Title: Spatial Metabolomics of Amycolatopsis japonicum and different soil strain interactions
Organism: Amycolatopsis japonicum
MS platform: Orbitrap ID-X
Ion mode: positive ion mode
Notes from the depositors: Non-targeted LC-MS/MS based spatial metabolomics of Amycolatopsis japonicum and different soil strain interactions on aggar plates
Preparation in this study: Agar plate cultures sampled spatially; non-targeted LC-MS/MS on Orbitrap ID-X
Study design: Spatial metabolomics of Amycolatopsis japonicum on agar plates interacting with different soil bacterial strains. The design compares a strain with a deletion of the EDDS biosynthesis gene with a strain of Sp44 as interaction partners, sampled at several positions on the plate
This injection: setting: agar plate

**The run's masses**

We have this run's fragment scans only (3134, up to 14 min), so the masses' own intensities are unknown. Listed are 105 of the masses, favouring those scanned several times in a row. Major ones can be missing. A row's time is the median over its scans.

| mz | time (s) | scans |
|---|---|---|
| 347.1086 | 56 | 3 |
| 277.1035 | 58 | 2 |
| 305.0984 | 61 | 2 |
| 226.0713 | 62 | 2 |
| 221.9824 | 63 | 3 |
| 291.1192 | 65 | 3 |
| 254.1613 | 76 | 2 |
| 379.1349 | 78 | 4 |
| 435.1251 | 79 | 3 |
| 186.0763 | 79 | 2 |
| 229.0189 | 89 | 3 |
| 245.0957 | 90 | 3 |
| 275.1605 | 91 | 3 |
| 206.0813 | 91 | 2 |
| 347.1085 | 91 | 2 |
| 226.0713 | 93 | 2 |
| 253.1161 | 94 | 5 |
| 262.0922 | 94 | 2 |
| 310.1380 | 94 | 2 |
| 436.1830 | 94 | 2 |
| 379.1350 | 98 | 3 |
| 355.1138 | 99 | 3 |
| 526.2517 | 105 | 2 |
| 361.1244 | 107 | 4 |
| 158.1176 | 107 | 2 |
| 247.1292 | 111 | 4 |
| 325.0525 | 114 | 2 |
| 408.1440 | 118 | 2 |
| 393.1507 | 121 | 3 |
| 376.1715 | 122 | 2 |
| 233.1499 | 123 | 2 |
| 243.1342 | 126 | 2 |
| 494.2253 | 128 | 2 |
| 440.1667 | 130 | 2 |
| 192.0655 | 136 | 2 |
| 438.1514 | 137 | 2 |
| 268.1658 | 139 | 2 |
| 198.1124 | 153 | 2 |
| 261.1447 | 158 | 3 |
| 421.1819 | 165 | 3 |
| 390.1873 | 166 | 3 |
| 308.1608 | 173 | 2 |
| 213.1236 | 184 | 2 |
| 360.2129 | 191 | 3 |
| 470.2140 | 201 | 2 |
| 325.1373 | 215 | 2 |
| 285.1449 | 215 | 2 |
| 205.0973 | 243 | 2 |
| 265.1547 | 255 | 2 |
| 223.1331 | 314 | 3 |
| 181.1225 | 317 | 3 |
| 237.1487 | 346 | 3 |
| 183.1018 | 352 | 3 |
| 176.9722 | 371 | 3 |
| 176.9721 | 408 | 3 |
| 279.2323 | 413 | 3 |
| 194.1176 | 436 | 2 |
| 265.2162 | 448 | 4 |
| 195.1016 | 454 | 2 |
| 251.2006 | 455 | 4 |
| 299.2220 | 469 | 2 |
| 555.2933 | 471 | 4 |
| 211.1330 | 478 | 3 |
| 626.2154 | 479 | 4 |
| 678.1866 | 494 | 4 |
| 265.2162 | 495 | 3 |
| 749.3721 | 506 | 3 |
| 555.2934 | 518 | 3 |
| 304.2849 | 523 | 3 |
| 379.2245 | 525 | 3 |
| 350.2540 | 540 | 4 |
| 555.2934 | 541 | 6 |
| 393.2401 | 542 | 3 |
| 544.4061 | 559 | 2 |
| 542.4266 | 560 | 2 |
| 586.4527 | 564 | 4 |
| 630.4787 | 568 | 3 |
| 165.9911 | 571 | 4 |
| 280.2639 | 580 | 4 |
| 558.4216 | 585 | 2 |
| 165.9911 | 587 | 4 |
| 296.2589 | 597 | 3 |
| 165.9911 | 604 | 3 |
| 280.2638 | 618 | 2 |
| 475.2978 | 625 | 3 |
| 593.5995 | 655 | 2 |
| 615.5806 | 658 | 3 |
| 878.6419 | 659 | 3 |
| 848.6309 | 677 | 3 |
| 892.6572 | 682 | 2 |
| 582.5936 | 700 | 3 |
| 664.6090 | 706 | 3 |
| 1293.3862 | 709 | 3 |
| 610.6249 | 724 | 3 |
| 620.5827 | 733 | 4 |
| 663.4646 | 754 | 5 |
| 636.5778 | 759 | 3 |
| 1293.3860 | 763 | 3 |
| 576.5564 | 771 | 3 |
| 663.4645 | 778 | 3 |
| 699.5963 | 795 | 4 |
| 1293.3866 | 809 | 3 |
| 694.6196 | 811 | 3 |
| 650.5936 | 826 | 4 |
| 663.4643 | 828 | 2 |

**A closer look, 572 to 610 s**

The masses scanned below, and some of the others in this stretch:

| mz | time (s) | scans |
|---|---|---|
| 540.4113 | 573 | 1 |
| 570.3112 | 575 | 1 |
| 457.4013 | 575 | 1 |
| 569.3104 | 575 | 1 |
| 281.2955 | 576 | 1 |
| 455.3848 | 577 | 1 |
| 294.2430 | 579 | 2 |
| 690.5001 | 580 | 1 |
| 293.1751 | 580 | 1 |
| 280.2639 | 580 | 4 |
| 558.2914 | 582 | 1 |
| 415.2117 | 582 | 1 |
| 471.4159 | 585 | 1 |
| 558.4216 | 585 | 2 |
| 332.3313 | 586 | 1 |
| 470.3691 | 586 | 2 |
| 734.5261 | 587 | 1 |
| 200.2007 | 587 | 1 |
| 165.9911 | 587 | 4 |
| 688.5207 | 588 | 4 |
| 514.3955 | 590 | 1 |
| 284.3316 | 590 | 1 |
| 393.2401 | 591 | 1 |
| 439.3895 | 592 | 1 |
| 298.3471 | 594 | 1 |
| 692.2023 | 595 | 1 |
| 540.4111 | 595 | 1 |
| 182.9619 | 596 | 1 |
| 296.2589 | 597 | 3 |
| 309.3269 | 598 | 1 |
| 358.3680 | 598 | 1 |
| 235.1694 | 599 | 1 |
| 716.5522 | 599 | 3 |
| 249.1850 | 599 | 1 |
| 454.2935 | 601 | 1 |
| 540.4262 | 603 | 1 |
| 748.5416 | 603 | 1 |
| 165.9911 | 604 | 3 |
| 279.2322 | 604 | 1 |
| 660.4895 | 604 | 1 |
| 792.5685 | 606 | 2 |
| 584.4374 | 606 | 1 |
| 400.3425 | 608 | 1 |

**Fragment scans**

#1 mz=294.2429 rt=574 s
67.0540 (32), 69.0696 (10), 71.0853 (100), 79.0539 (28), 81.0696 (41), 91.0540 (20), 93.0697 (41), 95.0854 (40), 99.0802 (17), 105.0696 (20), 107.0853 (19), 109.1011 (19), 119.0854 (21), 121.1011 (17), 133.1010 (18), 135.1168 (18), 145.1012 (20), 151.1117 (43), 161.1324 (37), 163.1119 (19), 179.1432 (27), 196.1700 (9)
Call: The ion is C18H32NO2+. Estimated probability 0.98.
Assigned peaks:
  67.0540 = C5H7+
  69.0696 = C5H9+
  71.0853 = C5H11+
  79.0539 = C6H7+
  81.0696 = C6H9+
  91.0540 = C7H7+
  93.0697 = C7H9+
  95.0854 = C7H11+
  99.0802 = C6H11O+
  105.0696 = C8H9+
  107.0853 = C8H11+
  109.1011 = C8H13+
  119.0854 = C9H11+
  121.1011 = C9H13+
  133.1010 = C10H13+
  135.1168 = C10H15+
  145.1012 = C11H13+
  151.1117 = C10H15O+
  161.1324 = C12H17+
  163.1119 = C11H15O+
  179.1432 = C12H19O+
  196.1700 = C12H22NO+

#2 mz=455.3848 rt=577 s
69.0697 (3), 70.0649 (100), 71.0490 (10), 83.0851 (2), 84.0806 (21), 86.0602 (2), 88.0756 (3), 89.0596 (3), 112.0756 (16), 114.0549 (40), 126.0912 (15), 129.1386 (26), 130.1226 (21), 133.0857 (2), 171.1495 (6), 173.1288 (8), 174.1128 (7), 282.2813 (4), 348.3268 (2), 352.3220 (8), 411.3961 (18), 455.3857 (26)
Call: The ion is C26H51N2O4+. Estimated probability 0.99.
Assigned peaks:
  70.0649 = C4H8N+
  71.0490 = C4H7O+
  84.0806 = C5H10N+
  112.0756 = C6H10NO+
  114.0549 = C5H8NO2+
  126.0912 = C7H12NO+
  129.1386 = C7H17N2+
  130.1226 = C7H16NO+
  171.1495 = C9H19N2O+
  173.1288 = C8H17N2O2+
  174.1128 = C8H16NO3+
  352.3220 = C22H42NO2+
  455.3857 = precursor

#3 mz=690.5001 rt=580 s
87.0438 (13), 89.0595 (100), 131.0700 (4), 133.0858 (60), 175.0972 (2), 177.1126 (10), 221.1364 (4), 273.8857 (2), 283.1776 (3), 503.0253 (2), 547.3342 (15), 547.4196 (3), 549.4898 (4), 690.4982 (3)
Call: C33H72NO13+; most likely C33H68O13 as [M+NH4]+. No structure assigned. Estimated probability 0.93.
Assigned peaks:
  87.0438 = C4H7O2+
  89.0595 = C4H9O2+
  133.0858 = C6H13O3+
  177.1126 = C8H17O4+
  547.3342 = C24H51O13+
  690.4982 = precursor
Structure candidates for C33H68O13 [M+NH4]+, most likely first:
  0.53 CCCCCCCCCOCCOCCOCCOCCOCCOCCOCCOCCOCCOCCOCCOCCO
  0.47 not listed

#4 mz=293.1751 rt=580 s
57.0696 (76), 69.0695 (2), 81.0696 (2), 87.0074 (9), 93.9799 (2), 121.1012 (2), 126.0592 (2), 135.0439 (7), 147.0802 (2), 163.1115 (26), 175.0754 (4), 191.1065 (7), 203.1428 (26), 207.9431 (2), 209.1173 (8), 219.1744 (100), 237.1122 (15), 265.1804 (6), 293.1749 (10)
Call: C17H25O4+; most likely C17H24O4 as [M+H]+. No structure assigned. Estimated probability 0.99.
Assigned peaks:
  57.0696 = C4H9+
  87.0074 = C3H3O3+
  135.0439 = C8H7O2+
  163.1115 = C11H15O+
  175.0754 = C11H11O2+
  191.1065 = C12H15O2+
  203.1428 = C14H19O+
  209.1173 = C12H17O3+
  219.1744 = C15H23O+
  237.1122 = C13H17O4+
  265.1804 = C16H25O3+
  293.1749 = precursor
Structure candidates for C17H24O4 [M+H]+, most likely first:
  0.48 3-(3,5-ditert-butyl-4-hydroxyphenyl)-2-oxopropanoic acid, CC(C)(C)c1cc(CC(=O)C(=O)O)cc(C(C)(C)C)c1O
  0.52 not listed

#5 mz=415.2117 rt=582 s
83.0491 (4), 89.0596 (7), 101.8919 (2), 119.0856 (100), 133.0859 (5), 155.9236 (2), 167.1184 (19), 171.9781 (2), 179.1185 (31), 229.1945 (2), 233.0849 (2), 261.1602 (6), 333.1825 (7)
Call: Best ion formula, uncertain: C24H31O6+. Estimated probability 0.59.
Assigned peaks:
  83.0491 = C5H7O+
  119.0856 = C9H11+
Structure candidates for C24H32O7 [M+H-H2O]+, most likely first:
  0.13 Schizandrin, COc1cc2c(c(OC)c1OC)-c1c(cc(OC)c(OC)c1OC)CC(C)(O)C(C)C2
  0.87 not listed

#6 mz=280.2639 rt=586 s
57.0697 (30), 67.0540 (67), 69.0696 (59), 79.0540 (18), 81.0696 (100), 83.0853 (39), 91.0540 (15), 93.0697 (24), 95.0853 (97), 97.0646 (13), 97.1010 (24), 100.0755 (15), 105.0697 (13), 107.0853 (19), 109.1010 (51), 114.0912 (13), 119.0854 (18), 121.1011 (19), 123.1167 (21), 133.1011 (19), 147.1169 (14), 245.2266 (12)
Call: The ion is C18H34NO+. Estimated probability 1.00.
Assigned peaks:
  57.0697 = C4H9+
  67.0540 = C5H7+
  69.0696 = C5H9+
  79.0540 = C6H7+
  81.0696 = C6H9+
  83.0853 = C6H11+
  91.0540 = C7H7+
  93.0697 = C7H9+
  95.0853 = C7H11+
  97.0646 = C6H9O+
  97.1010 = C7H13+
  100.0755 = C5H10NO+
  105.0697 = C8H9+
  107.0853 = C8H11+
  109.1010 = C8H13+
  114.0912 = C6H12NO+
  119.0854 = C9H11+
  121.1011 = C9H13+
  123.1167 = C9H15+
  133.1011 = C10H13+
  147.1169 = C11H15+
  245.2266 = C18H29+

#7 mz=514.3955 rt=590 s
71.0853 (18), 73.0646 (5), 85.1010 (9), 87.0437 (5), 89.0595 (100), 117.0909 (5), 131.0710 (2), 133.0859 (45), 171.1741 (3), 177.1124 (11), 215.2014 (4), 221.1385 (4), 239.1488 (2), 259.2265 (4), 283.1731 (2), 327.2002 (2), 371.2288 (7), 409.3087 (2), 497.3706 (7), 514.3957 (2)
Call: C25H56NO9+; most likely C25H52O9 as [M+NH4]+. No structure assigned. Estimated probability 0.93.
Assigned peaks:
  71.0853 = C5H11+
  73.0646 = C4H9O+
  85.1010 = C6H13+
  87.0437 = C4H7O2+
  89.0595 = C4H9O2+
  117.0909 = C6H13O2+
  133.0859 = C6H13O3+
  177.1124 = C8H17O4+
  215.2014 = C13H27O2+
  221.1385 = C10H21O5+
  371.2288 = C16H35O9+
  514.3957 = precursor
Structure candidates for C25H52O9 [M+NH4]+, most likely first:
  0.46 CCCCCCCCCOCCOCCOCCOCCOCCOCCOCCOCCO
  0.03 CC(C)CCCCCCOCCOCCOCCOCCOCCOCCOCCOCCO (in silico)
  0.51 not listed

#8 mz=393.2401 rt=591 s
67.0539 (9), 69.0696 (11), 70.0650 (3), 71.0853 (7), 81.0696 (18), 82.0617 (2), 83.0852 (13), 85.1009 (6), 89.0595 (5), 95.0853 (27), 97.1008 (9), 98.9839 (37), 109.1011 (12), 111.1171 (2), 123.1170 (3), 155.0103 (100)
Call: The ion is C19H38O6P+. Estimated probability 0.99.
Assigned peaks:
  67.0539 = C5H7+
  69.0696 = C5H9+
  71.0853 = C5H11+
  81.0696 = C6H9+
  83.0852 = C6H11+
  85.1009 = C6H13+
  89.0595 = C4H9O2+
  95.0853 = C7H11+
  97.1008 = C7H13+
  98.9839 = H4O4P+
  109.1011 = C8H13+
  155.0103 = C3H8O5P+

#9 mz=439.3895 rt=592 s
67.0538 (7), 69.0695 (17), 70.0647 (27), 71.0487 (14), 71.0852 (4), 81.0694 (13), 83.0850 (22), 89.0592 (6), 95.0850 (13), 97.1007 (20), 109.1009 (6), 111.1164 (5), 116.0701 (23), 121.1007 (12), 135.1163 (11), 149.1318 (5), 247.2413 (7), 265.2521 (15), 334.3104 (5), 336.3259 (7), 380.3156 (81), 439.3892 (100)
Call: The ion is C26H51N2O3+. Estimated probability 0.99.
Assigned peaks:
  67.0538 = C5H7+
  69.0695 = C5H9+
  70.0647 = C4H8N+
  71.0487 = C4H7O+
  71.0852 = C5H11+
  81.0694 = C6H9+
  83.0850 = C6H11+
  95.0850 = C7H11+
  97.1007 = C7H13+
  109.1009 = C8H13+
  111.1164 = C8H15+
  116.0701 = C5H10NO2+
  121.1007 = C9H13+
  135.1163 = C10H15+
  149.1318 = C11H17+
  247.2413 = C18H31+
  265.2521 = C18H33O+
  334.3104 = C22H40NO+
  336.3259 = C22H42NO+
  380.3156 = C23H42NO3+
  439.3892 = precursor

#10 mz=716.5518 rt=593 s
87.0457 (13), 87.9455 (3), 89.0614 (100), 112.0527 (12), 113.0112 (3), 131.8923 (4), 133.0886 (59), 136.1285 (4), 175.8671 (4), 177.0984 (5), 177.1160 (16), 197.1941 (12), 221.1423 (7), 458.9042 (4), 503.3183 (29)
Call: Best ion formula, uncertain: C36H78NO12+. The call may need more than this one scan. Much of the strong signal is not assigned to this ion.

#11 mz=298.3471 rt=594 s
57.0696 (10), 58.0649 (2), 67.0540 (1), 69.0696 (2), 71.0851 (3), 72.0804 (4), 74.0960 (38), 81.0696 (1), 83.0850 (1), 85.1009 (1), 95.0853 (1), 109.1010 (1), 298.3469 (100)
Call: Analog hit: cetrimonium | CCCCCCCCCCCCCCCC[N+](C)(C)C | [M]+ | delta +14.0157 | +CH2. That gives C20H44N+. Probably one more CH2 (methylated form or homolog); the site is not known. The formula is firmer than the structure.
Assigned peaks:
  57.0696 = C4H9+
  58.0649 = C3H8N+
  69.0696 = C5H9+
  71.0851 = C5H11+
  72.0804 = C4H10N+
  74.0960 = C4H12N+
  85.1009 = C6H13+
  298.3469 = precursor

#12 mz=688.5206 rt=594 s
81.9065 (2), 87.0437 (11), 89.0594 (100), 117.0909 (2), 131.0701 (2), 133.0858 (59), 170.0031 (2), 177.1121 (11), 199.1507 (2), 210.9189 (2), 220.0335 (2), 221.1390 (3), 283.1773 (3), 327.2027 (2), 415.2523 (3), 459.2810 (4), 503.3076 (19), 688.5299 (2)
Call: C34H74NO12+; most likely C34H70O12 as [M+NH4]+. No structure assigned. Estimated probability 0.89. Likely class: Organooxygen compounds.
Assigned peaks:
  87.0437 = C4H7O2+
  89.0594 = C4H9O2+
  133.0858 = C6H13O3+
  177.1121 = C8H17O4+
  459.2810 = C20H43O11+
  503.3076 = C22H47O12+
Structure candidates for C34H70O12 [M+NH4]+, most likely first:
  0.36 CCCCCCCCCCCCOCCOCCOCCOCCOCCOCCOCCOCCOCCOCCOCCO
  0.04 CCCCCCCCCCC(C)OCCOCCOCCOCCOCCOCCOCCOCCOCCOCCOCCO (in silico)
  0.60 not listed

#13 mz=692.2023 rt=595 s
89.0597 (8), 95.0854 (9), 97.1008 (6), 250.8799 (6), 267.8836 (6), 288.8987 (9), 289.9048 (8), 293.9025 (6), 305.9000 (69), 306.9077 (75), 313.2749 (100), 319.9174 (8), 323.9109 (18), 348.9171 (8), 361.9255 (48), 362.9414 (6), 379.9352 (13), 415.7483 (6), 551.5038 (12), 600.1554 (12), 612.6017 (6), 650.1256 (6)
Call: Low-mass fragments fit 97.1008 C7H13+, 95.0854 C7H11+, 89.0597 C4H9O2+.

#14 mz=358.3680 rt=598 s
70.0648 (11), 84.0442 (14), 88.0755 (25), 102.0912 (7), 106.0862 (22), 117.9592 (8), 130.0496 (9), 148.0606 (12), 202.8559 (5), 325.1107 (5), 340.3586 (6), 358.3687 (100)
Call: The ion is C22H48NO2+. Estimated probability 0.98.
Assigned peaks:
  70.0648 = C4H8N+
  88.0755 = C4H10NO+
  102.0912 = C5H12NO+
  106.0862 = C4H12NO2+
  358.3687 = precursor
Structure candidates, most likely first:
  0.30 Stearyldiethanolamine, CCCCCCCCCCCCCCCCCCN(CCO)CCO as [M+H]+
  0.05 behenic-acid, CCCCCCCCCCCCCCCCCCCCCC(=O)O as [M+NH4]+
  0.65 not listed

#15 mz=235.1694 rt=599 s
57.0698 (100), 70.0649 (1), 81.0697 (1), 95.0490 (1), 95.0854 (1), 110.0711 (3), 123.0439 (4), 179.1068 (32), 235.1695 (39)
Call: The ion is C15H23O2+. Estimated probability 1.00.
Assigned peaks:
  57.0698 = C4H9+
  123.0439 = C7H7O2+
  179.1068 = C11H15O2+
  235.1695 = precursor

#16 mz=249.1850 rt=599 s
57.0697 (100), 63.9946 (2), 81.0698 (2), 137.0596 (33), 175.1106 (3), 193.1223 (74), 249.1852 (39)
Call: The ion is C16H25O2+. Estimated probability 1.00.
Assigned peaks:
  57.0697 = C4H9+
  137.0596 = C8H9O2+
  193.1223 = C12H17O2+
  249.1852 = precursor

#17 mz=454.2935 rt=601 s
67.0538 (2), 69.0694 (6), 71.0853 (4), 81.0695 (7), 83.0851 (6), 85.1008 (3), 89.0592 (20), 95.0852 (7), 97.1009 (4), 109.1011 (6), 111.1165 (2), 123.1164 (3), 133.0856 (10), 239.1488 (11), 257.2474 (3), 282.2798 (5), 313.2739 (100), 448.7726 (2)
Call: Fragments are those of a lysophosphatidylethanolamine. Mass fits LPE 16:0, C21H44NO7P, as [M+H]+.
Assigned peaks:
  69.0694 = C5H9+
  71.0853 = C5H11+
  81.0695 = C6H9+
  83.0851 = C6H11+
  89.0592 = C4H9O2+
  95.0852 = C7H11+
  97.1009 = C7H13+
  109.1011 = C8H13+
  133.0856 = C6H13O3+
  282.2798 = C18H36NO+
  313.2739 = C19H37O3+

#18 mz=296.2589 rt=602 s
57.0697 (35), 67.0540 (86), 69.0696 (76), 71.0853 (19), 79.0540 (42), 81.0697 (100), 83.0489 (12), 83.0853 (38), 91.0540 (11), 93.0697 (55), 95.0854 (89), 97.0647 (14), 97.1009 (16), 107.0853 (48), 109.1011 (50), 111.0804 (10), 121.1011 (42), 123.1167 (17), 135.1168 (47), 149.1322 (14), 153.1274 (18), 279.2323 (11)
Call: The ion is C18H34NO2+. Estimated probability 1.00.
Assigned peaks:
  57.0697 = C4H9+
  67.0540 = C5H7+
  69.0696 = C5H9+
  71.0853 = C5H11+
  79.0540 = C6H7+
  81.0697 = C6H9+
  83.0489 = C5H7O+
  83.0853 = C6H11+
  91.0540 = C7H7+
  93.0697 = C7H9+
  95.0854 = C7H11+
  97.0647 = C6H9O+
  97.1009 = C7H13+
  107.0853 = C8H11+
  109.1011 = C8H13+
  111.0804 = C7H11O+
  121.1011 = C9H13+
  123.1167 = C9H15+
  135.1168 = C10H15+
  149.1322 = C11H17+
  153.1274 = C10H17O+
  279.2323 = C18H31O2+

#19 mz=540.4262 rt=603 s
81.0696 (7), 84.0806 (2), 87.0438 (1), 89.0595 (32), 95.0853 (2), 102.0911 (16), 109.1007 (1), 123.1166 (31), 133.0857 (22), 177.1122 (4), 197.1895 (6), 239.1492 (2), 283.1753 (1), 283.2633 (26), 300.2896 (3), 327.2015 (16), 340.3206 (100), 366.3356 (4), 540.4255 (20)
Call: C31H58NO6+; most likely C31H57NO6 as [M+H]+. No structure assigned. Estimated probability 0.92.
Assigned peaks:
  81.0696 = C6H9+
  102.0911 = C5H12NO+
  123.1166 = C9H15+
  197.1895 = C13H25O+
  283.2633 = C18H35O2+
  340.3206 = C21H42NO2+
  366.3356 = C23H44NO2+
  540.4255 = precursor
Structure candidates for C31H57NO6 [M+H]+, most likely first:
  0.23 CCCCCCCCCCCCCCCC(=O)OCCN1C(C)(C)CC(OC(=O)CCC(=O)O)CC1(C)C (in silico)
  0.77 not listed

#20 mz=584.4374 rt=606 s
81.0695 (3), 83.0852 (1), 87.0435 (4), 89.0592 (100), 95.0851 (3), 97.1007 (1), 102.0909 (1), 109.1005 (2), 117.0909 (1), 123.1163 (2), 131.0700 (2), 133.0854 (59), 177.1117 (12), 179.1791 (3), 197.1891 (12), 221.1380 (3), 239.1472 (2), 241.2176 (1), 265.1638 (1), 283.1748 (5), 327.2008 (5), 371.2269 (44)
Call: C29H62NO10+; most likely C29H58O10 as [M+NH4]+. No structure assigned. Estimated probability 0.98.
Assigned peaks:
  89.0592 = C4H9O2+
  133.0854 = C6H13O3+
  177.1117 = C8H17O4+
  197.1891 = C13H25O+
  283.1748 = C12H27O7+
  327.2008 = C14H31O8+
  371.2269 = C16H35O9+
Structure candidates for C29H58O10 [M+NH4]+, most likely first:
  0.11 CCCCCCCCCCCCC(=O)OCCOCCOCCOCCOCCOCCOCCOCCO (in silico)
  0.89 not listed

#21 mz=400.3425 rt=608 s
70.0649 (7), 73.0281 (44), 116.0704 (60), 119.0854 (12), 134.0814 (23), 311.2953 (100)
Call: The ion is C23H46NO4+. Estimated probability 1.00.
Assigned peaks:
  70.0649 = C4H8N+
  73.0281 = C3H5O2+
  116.0704 = C5H10NO2+
  119.0854 = C9H11+
  134.0814 = C5H12NO3+
  311.2953 = C20H39O2+

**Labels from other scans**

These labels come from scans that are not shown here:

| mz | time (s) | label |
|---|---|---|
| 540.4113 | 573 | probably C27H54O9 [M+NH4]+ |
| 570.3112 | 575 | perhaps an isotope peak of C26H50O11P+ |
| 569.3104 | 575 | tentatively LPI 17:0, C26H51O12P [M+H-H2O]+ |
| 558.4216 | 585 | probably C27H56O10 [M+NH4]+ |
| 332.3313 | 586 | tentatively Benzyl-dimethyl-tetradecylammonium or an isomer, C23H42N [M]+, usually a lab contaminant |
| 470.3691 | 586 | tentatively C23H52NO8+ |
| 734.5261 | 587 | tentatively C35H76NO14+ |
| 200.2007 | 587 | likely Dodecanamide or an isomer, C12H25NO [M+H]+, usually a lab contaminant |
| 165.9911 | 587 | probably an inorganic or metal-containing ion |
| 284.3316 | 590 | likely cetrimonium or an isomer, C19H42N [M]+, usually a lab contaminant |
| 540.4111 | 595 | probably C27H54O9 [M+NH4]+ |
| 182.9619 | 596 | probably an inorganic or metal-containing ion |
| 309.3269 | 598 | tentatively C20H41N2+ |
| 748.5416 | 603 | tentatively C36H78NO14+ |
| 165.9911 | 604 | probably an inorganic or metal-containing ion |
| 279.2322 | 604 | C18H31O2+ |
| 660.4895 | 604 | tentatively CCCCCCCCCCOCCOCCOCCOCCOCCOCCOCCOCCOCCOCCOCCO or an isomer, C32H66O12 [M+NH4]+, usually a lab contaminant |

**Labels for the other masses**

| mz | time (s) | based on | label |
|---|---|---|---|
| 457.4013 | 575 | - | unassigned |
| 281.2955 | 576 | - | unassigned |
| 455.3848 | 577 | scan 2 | C26H51N2O4+ |
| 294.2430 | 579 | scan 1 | C18H32NO2+ |
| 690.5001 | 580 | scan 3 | probably C33H68O13 [M+NH4]+ |
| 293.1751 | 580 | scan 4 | probably C17H24O4 [M+H]+ |
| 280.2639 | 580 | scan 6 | C18H34NO+ |
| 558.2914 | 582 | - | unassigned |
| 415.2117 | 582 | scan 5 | tentatively C24H31O6+ |
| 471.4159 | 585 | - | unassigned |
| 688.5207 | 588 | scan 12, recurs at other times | probably C34H70O12 [M+NH4]+ (perhaps background, or a peak's tail) |
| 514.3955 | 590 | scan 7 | probably C25H52O9 [M+NH4]+ |
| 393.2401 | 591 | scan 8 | C19H38O6P+ |
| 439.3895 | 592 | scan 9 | C26H51N2O3+ |
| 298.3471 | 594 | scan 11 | C20H44N+ |
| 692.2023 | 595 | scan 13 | unassigned |
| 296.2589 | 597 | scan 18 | C18H34NO2+ |
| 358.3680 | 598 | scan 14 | C22H48NO2+ |
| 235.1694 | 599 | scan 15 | C15H23O2+ |
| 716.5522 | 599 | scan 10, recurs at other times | tentatively C36H78NO12+ (the spectrum may be mixed) (perhaps background, or a peak's tail) |
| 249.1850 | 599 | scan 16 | C16H25O2+ |
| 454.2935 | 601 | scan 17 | LPE 16:0, C21H44NO7P [M+H]+ |
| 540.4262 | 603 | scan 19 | probably C31H57NO6 [M+H]+ |
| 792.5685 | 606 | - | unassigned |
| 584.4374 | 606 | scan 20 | probably C29H58O10 [M+NH4]+ |
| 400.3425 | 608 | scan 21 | C23H46NO4+ |